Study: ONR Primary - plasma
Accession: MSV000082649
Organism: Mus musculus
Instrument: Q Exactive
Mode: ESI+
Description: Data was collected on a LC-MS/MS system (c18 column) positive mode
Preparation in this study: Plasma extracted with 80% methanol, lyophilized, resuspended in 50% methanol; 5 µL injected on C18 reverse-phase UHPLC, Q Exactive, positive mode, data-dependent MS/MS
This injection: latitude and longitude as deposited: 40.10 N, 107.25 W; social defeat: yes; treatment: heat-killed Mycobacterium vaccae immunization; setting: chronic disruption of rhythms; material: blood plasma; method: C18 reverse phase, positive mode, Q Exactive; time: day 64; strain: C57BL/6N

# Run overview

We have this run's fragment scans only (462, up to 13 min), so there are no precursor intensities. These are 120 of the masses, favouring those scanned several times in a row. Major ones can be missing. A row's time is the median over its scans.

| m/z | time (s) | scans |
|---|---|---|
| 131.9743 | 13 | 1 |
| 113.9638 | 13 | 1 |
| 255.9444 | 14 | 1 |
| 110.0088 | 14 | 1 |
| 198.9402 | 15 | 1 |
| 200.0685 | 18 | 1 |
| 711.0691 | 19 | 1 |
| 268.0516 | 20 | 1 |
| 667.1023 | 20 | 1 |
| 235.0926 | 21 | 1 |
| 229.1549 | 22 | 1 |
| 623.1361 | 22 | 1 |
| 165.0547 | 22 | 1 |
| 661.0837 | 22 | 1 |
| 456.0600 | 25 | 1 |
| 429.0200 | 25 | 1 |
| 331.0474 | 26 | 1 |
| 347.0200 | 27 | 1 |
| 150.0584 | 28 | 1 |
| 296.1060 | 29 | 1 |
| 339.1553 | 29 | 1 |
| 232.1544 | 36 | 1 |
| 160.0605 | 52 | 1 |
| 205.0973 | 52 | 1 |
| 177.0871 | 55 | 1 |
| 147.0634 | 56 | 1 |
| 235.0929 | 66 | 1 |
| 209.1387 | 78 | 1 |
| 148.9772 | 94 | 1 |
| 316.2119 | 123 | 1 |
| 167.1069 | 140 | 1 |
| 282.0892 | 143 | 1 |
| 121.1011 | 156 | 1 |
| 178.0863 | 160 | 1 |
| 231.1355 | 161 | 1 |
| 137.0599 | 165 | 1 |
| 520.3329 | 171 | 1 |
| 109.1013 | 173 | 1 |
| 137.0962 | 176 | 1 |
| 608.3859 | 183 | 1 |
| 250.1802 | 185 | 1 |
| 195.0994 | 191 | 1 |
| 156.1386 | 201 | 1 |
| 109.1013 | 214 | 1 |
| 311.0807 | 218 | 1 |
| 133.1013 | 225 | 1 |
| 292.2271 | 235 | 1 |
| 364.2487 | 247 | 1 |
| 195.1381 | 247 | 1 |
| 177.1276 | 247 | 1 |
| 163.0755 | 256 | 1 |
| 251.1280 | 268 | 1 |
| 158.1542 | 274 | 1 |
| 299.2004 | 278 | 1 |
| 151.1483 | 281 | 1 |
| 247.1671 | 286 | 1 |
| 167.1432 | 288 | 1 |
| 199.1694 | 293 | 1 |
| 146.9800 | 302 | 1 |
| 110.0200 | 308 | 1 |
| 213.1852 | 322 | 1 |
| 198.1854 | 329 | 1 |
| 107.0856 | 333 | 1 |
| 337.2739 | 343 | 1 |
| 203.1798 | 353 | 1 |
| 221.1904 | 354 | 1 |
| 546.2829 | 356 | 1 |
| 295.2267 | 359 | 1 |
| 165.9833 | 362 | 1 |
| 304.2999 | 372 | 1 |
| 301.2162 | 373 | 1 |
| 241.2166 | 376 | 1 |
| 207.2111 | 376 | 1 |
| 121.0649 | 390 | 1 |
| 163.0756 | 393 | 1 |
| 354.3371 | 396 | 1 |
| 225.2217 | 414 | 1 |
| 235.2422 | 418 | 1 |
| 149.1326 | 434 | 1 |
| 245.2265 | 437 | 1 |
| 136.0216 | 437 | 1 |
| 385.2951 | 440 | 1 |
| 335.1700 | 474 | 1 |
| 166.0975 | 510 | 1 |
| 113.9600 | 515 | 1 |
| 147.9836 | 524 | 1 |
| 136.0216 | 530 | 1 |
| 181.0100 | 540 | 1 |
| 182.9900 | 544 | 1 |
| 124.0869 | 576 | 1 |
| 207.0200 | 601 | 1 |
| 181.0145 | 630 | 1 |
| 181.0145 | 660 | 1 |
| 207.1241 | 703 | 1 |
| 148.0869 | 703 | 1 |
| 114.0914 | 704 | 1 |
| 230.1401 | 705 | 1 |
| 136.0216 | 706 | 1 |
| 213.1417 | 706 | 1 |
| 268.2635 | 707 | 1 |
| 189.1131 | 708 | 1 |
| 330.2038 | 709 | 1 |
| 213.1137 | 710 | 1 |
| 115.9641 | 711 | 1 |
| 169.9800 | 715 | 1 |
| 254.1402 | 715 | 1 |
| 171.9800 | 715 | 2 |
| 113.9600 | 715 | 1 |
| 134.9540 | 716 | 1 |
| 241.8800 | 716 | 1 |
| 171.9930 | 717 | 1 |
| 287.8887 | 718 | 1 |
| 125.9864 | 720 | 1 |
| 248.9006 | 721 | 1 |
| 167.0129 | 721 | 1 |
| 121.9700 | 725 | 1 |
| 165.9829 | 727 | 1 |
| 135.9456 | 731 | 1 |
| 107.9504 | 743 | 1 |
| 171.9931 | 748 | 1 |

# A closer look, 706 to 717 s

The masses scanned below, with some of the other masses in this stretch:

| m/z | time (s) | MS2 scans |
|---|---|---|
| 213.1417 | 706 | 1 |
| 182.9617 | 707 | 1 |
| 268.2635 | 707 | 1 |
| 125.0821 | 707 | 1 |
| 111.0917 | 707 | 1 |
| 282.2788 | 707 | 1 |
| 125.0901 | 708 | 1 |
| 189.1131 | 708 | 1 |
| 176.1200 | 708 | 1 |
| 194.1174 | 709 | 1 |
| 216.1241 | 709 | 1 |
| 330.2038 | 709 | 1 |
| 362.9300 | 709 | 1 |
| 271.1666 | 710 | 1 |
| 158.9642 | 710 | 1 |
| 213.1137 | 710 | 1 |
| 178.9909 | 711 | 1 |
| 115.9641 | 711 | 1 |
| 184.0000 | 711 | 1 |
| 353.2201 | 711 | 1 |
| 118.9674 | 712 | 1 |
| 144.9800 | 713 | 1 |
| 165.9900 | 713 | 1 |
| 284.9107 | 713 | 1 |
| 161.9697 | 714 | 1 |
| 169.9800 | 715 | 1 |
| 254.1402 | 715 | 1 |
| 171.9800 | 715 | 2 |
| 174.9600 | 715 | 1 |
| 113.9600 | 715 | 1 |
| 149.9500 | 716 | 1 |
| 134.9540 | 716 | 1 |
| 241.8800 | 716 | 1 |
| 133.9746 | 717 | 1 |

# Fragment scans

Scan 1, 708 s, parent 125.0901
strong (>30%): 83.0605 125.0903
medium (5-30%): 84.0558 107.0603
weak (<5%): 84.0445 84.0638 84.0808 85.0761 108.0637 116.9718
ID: [M+H]+ of C6H9N3; best candidate, uncertain: 2-amino-4,6-dimethylpyrimidine, Cc1cc(C)nc(N)n1. Class: Diazines. What was isolated is the M+1 isotope of that ion.

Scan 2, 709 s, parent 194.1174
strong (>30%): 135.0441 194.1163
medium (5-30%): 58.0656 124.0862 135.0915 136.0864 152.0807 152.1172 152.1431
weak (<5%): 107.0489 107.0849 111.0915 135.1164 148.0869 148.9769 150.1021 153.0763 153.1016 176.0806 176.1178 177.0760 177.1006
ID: The ion is C11H16NO2+. This scan alone may not settle the call.
Peaks:
- 194.1163: precursor
- 135.0441: C8H7O2+ loss of C3H9N
- 58.0656: C3H8N+
Possible structures for C11H16NO2 [M]+ (probability):
- (4-carboxyphenyl)methyl-trimethylazanium, C[N+](C)(C)Cc1ccc(C(=O)O)cc1 (34%)
- none of these (66%)

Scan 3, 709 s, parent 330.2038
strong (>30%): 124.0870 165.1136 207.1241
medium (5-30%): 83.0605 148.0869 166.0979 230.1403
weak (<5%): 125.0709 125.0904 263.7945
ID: Best ion formula, uncertain: C16H24N7O+. Another ion of the same compound would help confirm this.
Peaks:
- 230.1403: C12H16N5+
- 207.1241: C10H15N4O+
- 166.0979: C8H12N3O+
- 165.1136: C8H13N4+
- 148.0869: C8H10N3+
- 124.0870: C6H10N3+
- 83.0605: C4H7N2+

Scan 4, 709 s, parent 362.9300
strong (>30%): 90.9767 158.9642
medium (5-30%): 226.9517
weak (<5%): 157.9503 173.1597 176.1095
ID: Reads as salt cluster ion.

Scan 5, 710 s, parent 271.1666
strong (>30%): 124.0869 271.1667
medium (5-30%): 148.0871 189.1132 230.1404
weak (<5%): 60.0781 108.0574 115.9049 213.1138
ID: Best ion formula, uncertain: C14H19N6+.
Peaks:
- 271.1667: precursor
- 230.1404: C12H16N5+ loss of C2H3N
- 213.1138: C12H13N4+ loss of C2H6N2
- 189.1132: C10H13N4+ loss of C4H6N2
- 148.0871: C8H10N3+
- 124.0869: C6H10N3+

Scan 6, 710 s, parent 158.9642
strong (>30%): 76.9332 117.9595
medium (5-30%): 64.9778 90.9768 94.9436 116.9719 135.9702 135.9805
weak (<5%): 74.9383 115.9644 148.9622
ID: Reads as salt cluster ion.

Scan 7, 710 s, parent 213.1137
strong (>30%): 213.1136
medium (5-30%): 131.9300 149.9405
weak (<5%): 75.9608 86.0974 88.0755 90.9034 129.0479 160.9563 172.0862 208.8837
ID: Reads as inorganic or metal-containing ion.

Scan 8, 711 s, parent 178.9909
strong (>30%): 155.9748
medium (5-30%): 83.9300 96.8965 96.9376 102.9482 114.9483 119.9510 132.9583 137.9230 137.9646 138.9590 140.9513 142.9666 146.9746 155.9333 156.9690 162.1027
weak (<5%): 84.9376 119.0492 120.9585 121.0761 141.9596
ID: Reads as inorganic or metal-containing ion.

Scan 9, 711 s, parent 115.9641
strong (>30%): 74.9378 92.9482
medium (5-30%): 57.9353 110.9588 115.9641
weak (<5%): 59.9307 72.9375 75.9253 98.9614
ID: Reads as inorganic or metal-containing ion.

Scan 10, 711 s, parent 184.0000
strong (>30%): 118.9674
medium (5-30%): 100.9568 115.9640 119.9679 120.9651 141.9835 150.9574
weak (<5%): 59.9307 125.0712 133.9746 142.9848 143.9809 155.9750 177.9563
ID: Reads as inorganic or metal-containing ion.

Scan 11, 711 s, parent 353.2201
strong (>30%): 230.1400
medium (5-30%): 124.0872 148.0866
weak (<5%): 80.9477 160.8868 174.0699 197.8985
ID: Best ion formula, uncertain: C18H25N8+. Another ion of the same compound would help confirm this.
Peaks:
- 230.1400: C12H16N5+
- 148.0866: C8H10N3+
- 124.0872: C6H10N3+

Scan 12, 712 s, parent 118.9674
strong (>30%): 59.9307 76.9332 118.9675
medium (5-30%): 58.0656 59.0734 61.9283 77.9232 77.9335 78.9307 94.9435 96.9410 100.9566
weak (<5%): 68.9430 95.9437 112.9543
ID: Reads as inorganic or metal-containing ion.

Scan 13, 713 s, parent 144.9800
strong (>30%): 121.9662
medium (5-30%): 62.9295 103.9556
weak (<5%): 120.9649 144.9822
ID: Reads as inorganic or metal-containing ion. This scan alone may not settle the call.

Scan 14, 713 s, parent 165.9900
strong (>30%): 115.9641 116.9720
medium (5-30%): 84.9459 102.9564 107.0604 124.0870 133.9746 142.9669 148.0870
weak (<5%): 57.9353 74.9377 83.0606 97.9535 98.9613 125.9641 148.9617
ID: Reads as inorganic or metal-containing ion.

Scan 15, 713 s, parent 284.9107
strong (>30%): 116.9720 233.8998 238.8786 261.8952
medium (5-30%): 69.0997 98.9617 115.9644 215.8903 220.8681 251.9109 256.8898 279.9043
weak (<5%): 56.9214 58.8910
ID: Reads as inorganic or metal-containing ion.

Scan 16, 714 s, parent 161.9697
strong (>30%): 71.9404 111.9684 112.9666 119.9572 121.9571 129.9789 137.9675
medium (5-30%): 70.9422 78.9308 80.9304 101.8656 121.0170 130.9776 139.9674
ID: Reads as inorganic or metal-containing ion.

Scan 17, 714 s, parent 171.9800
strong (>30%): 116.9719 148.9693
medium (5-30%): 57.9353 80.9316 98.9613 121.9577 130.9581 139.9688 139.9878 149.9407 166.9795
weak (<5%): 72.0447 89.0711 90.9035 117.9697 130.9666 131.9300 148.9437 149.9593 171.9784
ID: Reads as inorganic or metal-containing ion. This scan alone may not settle the call.

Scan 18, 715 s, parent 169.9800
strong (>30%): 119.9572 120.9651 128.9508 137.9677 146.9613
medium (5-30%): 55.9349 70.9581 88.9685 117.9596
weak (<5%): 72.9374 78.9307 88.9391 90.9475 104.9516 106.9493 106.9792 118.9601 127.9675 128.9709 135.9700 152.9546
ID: Reads as inorganic or metal-containing ion.

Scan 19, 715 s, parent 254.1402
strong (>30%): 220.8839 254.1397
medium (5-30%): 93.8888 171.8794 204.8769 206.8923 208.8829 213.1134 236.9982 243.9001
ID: Best ion formula, uncertain: C14H16N5+. Another ion of the same compound would help confirm this.

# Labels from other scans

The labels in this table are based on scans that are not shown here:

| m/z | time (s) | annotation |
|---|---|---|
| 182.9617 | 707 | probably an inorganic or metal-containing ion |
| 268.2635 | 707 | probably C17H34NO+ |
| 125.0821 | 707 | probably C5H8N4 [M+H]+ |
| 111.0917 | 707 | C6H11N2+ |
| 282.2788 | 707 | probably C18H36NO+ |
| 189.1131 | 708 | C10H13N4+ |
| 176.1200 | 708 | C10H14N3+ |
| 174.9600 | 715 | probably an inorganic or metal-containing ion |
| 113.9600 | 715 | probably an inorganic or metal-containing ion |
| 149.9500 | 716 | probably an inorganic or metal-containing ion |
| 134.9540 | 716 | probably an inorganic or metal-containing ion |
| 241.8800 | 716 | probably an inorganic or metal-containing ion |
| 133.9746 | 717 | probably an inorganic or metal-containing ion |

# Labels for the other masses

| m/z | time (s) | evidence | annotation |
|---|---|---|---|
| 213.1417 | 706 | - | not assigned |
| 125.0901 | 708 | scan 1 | perhaps an isotope peak of C6H10N3+ |
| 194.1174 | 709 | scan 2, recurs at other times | probably C11H16NO2+ (perhaps background, or a peak's tail) |
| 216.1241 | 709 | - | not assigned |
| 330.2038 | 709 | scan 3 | tentatively C16H24N7O+ |
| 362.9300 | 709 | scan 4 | probably a salt cluster ion |
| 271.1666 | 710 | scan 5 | tentatively C14H19N6+ |
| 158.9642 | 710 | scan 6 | probably a salt cluster ion |
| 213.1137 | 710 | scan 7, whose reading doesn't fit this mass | not assigned |
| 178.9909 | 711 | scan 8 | probably an inorganic or metal-containing ion |
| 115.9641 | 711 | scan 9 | probably an inorganic or metal-containing ion |
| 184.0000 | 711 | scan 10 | probably an inorganic or metal-containing ion |
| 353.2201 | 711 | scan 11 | tentatively C18H25N8+ |
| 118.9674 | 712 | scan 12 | probably an inorganic or metal-containing ion |
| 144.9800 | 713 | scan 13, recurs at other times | probably an inorganic or metal-containing ion (perhaps background, or a peak's tail) |
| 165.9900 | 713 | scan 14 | probably an inorganic or metal-containing ion |
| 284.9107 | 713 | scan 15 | probably an inorganic or metal-containing ion |
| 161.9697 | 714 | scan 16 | probably an inorganic or metal-containing ion |
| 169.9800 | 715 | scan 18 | probably an inorganic or metal-containing ion |
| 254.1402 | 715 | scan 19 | tentatively C14H16N5+ |
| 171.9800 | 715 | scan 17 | probably an inorganic or metal-containing ion |